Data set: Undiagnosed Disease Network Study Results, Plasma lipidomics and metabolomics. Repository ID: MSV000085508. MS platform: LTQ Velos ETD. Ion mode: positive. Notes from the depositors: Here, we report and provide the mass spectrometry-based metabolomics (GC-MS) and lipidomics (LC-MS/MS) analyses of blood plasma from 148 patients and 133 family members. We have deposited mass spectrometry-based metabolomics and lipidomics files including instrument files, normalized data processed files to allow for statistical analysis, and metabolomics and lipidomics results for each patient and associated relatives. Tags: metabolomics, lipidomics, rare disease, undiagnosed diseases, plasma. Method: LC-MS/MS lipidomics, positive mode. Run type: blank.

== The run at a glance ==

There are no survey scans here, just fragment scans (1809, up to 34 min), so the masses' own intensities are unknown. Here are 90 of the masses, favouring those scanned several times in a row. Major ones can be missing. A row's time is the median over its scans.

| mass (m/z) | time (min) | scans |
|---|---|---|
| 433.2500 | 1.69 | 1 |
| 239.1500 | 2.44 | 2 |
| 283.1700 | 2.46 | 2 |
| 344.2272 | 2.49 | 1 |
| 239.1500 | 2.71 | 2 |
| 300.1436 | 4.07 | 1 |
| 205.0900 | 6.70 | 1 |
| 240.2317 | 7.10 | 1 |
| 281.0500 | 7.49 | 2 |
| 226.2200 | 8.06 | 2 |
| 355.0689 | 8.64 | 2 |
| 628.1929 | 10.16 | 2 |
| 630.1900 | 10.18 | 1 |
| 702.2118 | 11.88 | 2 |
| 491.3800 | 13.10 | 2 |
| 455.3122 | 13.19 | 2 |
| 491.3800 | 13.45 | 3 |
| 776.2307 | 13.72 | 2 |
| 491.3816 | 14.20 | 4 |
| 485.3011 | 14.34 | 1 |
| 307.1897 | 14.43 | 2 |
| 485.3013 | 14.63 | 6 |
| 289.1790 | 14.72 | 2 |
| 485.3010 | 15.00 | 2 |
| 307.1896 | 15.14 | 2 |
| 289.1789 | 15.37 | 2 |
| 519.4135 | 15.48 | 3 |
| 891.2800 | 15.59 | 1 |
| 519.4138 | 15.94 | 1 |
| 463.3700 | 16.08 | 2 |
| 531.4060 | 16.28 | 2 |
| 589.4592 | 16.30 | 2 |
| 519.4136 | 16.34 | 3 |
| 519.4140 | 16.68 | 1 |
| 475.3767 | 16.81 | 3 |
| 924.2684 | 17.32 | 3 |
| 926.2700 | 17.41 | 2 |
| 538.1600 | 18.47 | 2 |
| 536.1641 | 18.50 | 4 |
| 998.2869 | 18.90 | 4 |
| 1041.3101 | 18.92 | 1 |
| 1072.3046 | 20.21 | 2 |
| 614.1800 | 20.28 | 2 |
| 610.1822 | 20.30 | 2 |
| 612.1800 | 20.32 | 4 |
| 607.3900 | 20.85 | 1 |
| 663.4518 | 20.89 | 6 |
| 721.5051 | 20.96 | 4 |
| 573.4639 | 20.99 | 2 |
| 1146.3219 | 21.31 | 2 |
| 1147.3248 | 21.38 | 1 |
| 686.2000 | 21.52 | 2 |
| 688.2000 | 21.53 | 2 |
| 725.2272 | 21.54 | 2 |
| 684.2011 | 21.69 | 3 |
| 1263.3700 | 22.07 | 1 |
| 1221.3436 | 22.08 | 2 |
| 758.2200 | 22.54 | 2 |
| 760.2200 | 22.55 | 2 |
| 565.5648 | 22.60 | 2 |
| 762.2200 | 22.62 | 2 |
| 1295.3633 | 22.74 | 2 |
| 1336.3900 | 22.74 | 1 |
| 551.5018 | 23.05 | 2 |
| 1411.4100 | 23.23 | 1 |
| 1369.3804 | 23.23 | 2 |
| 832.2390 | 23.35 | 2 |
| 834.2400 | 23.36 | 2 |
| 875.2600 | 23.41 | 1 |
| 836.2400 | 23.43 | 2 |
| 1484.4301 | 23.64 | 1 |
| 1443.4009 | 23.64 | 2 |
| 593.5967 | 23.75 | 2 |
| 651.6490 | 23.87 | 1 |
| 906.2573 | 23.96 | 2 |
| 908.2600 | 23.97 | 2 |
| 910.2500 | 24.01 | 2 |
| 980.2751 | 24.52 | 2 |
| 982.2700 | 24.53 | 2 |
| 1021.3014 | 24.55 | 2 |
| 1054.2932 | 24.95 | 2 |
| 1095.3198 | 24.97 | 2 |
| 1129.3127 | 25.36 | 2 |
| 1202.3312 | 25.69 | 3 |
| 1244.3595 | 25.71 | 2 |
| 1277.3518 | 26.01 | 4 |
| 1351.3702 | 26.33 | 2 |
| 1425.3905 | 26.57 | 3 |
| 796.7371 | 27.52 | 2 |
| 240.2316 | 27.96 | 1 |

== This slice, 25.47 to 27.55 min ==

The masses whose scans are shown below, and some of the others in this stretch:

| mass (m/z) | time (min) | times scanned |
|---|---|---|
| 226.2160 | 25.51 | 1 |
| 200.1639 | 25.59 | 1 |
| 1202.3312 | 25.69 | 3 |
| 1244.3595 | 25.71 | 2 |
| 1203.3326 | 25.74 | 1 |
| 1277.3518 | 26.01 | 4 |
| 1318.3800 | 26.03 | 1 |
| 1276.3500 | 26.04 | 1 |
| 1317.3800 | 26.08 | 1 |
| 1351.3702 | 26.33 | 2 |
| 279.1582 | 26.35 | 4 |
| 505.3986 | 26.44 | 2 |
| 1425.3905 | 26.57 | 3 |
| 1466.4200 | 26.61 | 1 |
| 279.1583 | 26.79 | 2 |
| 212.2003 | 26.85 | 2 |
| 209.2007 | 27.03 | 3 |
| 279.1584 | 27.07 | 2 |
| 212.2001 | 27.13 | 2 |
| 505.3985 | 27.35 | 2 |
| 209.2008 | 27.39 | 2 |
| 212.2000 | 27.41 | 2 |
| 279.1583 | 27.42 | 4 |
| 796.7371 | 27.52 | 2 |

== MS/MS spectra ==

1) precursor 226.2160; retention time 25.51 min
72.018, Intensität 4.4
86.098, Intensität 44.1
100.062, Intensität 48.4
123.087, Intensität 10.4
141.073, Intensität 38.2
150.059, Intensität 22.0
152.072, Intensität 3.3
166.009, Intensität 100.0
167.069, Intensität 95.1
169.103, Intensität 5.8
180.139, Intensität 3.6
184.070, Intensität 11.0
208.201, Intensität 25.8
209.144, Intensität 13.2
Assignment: Ion formula probably C14H28NO+. Much of the strong signal is not assigned to this ion.

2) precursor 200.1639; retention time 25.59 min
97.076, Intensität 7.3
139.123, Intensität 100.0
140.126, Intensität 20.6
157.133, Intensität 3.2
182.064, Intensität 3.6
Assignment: Ion formula probably C11H22NO2+. The call may need more than this one scan.

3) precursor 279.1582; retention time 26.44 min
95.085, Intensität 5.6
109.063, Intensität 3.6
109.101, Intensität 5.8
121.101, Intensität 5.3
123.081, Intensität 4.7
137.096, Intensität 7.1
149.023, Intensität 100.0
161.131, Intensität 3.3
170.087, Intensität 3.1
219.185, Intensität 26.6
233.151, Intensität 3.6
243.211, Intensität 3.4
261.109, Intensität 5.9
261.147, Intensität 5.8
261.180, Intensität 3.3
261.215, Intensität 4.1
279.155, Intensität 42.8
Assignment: C16H23O4+; most likely C16H22O4 as [M+H]+. No structure assigned.
Peak formulas, by exact mass: m/z 95.085 C7H11+; m/z 109.101 C8H13+; m/z 121.101 C9H13+; m/z 123.081 C8H11O+; m/z 137.096 C9H13O+; m/z 149.023 C8H5O3+; m/z 261.147 C16H21O3+
Ranked candidates for C16H22O4 [M+H]+: Dibutyl phthalate, CCCCOC(=O)c1ccccc1C(=O)OCCCC, p=11%; Octyl hydrogen phthalate, CCCCCCCCOC(=O)c1ccccc1C(=O)O, p=4%; Diisobutyl phthalate, CC(C)COC(=O)c1ccccc1C(=O)OCC(C)C, p=3%; something else, p=82%

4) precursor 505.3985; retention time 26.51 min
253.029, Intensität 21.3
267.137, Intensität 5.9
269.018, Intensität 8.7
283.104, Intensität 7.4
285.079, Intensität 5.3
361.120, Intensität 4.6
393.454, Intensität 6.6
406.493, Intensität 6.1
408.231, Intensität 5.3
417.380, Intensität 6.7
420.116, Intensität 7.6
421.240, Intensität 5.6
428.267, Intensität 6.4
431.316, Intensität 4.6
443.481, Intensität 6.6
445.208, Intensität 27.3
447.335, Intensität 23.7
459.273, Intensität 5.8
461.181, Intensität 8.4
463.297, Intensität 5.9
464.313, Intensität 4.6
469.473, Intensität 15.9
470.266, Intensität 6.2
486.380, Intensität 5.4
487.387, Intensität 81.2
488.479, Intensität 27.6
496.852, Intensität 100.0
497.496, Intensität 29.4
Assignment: Ion formula probably C30H53N2O4+.

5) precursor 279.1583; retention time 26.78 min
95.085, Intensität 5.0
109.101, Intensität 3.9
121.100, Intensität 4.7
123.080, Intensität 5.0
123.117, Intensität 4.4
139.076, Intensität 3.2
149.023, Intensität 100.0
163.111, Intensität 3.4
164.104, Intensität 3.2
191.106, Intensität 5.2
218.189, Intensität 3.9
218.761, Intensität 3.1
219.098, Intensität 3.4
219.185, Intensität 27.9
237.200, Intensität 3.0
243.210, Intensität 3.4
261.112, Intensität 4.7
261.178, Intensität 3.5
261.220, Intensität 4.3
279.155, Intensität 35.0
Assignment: C16H23O4+; most likely C16H22O4 as [M+H]+. No structure assigned. Class: Benzene and substituted derivatives.
Peak formulas, by exact mass: m/z 95.085 C7H11+; m/z 121.100 C9H13+; m/z 123.080 C8H11O+; m/z 123.117 C9H15+; m/z 149.023 C8H5O3+; m/z 191.106 C12H15O2+

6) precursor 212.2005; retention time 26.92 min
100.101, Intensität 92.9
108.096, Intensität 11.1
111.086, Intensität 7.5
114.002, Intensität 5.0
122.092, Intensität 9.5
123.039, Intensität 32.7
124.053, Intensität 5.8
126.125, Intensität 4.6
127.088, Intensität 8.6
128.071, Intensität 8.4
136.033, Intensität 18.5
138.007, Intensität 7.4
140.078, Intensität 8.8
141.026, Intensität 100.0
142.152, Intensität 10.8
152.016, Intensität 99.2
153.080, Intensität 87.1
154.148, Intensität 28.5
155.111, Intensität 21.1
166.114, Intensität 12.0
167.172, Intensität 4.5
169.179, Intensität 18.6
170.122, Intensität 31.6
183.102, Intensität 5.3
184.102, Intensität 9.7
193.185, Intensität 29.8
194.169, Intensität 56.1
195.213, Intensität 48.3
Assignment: Ion formula probably C13H26NO+. Much of the strong signal is not assigned to this ion.

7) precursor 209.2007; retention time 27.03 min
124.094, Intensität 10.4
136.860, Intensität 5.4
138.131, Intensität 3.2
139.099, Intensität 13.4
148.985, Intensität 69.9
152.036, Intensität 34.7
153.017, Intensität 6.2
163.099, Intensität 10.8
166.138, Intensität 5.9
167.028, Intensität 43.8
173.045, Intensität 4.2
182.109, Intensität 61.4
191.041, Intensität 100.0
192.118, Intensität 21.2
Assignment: Ion formula probably C13H25N2+. This scan alone may not settle the call. Much of the strong signal is not assigned to this ion.

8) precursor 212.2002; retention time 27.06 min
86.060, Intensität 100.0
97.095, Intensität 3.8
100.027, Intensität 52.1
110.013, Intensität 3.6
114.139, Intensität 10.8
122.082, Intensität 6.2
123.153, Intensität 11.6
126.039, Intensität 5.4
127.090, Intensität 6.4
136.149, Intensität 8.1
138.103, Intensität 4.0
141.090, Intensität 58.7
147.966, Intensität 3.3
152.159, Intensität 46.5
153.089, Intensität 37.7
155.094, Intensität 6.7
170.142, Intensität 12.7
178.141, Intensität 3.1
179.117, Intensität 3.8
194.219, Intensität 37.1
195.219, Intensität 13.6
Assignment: Ion formula probably C13H26NO+. Much of the strong signal is not assigned to this ion.

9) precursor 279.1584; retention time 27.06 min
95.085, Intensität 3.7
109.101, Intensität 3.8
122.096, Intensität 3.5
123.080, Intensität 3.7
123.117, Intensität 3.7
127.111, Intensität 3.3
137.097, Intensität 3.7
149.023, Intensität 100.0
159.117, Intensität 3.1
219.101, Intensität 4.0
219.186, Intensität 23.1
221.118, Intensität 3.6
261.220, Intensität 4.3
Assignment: C16H23O4+; most likely C16H22O4 as [M+H]+. No structure assigned.
Peak formulas, by exact mass: m/z 149.023 C8H5O3+; m/z 219.101 C13H15O3+

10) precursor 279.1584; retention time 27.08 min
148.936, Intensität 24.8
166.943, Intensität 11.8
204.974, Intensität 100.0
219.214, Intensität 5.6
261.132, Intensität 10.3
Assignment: The ion is C16H23O4+. This scan alone may not settle the call. Much of the strong signal is not assigned to this ion.

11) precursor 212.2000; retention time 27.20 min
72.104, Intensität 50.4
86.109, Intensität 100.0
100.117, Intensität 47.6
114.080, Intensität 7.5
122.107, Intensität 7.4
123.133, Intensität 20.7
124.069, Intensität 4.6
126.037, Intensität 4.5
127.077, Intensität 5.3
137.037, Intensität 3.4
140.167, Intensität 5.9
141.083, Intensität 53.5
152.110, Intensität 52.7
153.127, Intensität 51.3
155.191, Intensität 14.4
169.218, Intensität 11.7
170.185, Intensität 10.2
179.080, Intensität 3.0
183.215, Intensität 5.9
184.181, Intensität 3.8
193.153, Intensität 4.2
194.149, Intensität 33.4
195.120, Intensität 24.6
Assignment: Ion formula probably C13H26NO+. Much of the strong signal is not assigned to this ion.

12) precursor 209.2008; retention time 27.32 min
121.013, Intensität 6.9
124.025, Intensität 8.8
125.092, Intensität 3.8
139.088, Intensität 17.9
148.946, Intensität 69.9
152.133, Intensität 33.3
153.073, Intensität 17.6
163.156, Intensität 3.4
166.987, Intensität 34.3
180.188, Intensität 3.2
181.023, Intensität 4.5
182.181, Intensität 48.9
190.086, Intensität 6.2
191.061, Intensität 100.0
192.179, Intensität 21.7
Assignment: The ion is C13H25N2+. This scan alone may not settle the call. Much of the strong signal is not assigned to this ion.

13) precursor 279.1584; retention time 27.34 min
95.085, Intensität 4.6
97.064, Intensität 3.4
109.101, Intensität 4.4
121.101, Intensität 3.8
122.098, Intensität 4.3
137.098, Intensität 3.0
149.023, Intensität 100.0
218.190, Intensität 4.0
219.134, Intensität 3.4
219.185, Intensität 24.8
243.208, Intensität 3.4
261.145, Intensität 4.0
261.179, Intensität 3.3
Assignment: C16H23O4+; most likely C16H22O4 as [M+H]+. No structure assigned.
Peak formulas, by exact mass: m/z 95.085 C7H11+; m/z 109.101 C8H13+; m/z 149.023 C8H5O3+
Ranked candidates for C16H22O4 [M+H]+: Dibutyl phthalate, CCCCOC(=O)c1ccccc1C(=O)OCCCC, p=11%; Octyl hydrogen phthalate, CCCCCCCCOC(=O)c1ccccc1C(=O)O, p=4%; something else, p=85%

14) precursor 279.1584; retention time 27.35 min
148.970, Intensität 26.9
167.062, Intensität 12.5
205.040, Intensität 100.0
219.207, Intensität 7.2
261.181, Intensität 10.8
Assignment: The ion is C16H23O4+. This scan alone may not settle the call. Much of the strong signal is not assigned to this ion.

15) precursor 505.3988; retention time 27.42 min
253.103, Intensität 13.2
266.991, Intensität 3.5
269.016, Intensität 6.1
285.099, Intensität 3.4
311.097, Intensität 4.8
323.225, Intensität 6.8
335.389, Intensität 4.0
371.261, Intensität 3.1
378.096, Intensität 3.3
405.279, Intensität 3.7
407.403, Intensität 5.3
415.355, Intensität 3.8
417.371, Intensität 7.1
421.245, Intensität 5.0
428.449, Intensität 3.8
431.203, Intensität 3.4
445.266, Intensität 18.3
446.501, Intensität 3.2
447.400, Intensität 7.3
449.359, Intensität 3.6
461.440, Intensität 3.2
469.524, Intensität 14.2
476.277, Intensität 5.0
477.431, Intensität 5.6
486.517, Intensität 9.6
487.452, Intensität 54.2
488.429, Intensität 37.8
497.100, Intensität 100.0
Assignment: Ion formula probably C30H53N2O4+. This scan alone may not settle the call. Much of the strong signal is not assigned to this ion.

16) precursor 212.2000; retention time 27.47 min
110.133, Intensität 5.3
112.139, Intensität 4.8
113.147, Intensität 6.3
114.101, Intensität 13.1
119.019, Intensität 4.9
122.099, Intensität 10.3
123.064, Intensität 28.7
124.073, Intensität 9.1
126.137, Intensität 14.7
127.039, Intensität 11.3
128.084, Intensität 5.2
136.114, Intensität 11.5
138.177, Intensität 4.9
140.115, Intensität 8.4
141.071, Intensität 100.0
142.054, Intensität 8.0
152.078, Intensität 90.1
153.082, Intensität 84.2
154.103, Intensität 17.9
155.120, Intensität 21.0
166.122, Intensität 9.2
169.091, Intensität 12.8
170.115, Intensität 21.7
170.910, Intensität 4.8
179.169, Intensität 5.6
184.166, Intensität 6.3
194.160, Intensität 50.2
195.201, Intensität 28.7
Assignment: Ion formula probably C13H26NO+. Much of the strong signal is not assigned to this ion.

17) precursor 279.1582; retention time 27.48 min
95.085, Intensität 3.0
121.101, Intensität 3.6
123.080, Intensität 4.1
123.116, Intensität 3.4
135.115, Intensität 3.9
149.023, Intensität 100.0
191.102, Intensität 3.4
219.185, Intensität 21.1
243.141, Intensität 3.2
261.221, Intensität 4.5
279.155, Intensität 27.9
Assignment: C16H23O4+; most likely C16H22O4 as [M+H]+. No structure assigned.
Peak formulas, by exact mass: m/z 123.080 C8H11O+; m/z 149.023 C8H5O3+
Ranked candidates for C16H22O4 [M+H]+: Dibutyl phthalate, CCCCOC(=O)c1ccccc1C(=O)OCCCC, p=13%; Octyl hydrogen phthalate, CCCCCCCCOC(=O)c1ccccc1C(=O)O, p=4%; Diisobutyl phthalate, CC(C)COC(=O)c1ccccc1C(=O)OCC(C)C, p=4%; something else, p=79%

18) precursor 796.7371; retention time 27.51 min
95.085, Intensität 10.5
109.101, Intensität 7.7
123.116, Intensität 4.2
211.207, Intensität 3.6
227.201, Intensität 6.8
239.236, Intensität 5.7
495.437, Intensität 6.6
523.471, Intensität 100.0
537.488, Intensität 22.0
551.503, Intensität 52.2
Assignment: Lipid: TG 46:0 (C49H94O6, [M+NH4]+). Only the total of carbons and double bonds is known.
Peak formulas, by exact mass: m/z 95.085 C7H11+; m/z 109.101 C8H13+; m/z 123.116 C9H15+; m/z 227.201 C14H27O2+; m/z 239.236 C16H31O+; m/z 495.437 C31H59O4+; m/z 523.471 C33H63O4+; m/z 537.488 C34H65O4+; m/z 551.503 C35H67O4+

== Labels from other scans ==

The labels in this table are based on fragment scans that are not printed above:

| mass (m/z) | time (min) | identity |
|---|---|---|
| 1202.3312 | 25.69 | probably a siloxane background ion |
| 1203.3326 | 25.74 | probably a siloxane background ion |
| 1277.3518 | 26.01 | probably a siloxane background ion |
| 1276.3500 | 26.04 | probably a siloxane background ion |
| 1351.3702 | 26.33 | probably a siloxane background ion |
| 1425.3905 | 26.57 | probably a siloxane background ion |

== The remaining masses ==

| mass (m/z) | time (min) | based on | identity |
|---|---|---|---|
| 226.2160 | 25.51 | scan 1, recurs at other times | tentatively C14H28NO+ (the spectrum may be mixed) (perhaps background, or a peak's tail) |
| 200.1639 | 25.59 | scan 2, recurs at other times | tentatively C11H22NO2+ (perhaps background, or a peak's tail) |
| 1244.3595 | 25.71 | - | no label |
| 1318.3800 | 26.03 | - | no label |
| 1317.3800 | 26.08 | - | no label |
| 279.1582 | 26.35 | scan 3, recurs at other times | probably C16H22O4 [M+H]+ (perhaps background, or a peak's tail) |
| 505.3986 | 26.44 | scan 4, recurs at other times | tentatively C30H53N2O4+ (perhaps background, or a peak's tail) |
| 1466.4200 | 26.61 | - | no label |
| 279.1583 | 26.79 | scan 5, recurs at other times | probably C16H22O4 [M+H]+ (perhaps background, or a peak's tail) |
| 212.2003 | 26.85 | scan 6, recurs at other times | tentatively C13H26NO+ (the spectrum may be mixed) (perhaps background, or a peak's tail) |
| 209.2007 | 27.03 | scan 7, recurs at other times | tentatively C13H25N2+ (the spectrum may be mixed) (perhaps background, or a peak's tail) |
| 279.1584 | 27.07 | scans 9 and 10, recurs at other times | probably C16H22O4 [M+H]+ (perhaps background, or a peak's tail) |
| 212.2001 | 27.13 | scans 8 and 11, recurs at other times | tentatively C13H26NO+ (the spectrum may be mixed) (perhaps background, or a peak's tail) |
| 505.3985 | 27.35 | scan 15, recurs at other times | tentatively C30H53N2O4+ (the spectrum may be mixed) (perhaps background, or a peak's tail) |
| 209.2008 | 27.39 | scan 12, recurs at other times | probably C13H25N2+ (the spectrum may be mixed) (perhaps background, or a peak's tail) |
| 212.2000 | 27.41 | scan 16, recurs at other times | tentatively C13H26NO+ (the spectrum may be mixed) (perhaps background, or a peak's tail) |
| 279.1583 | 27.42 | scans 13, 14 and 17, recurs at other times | probably C16H22O4 [M+H]+ (perhaps background, or a peak's tail) |
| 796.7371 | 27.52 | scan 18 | TG 46:0, C49H94O6 [M+NH4]+ |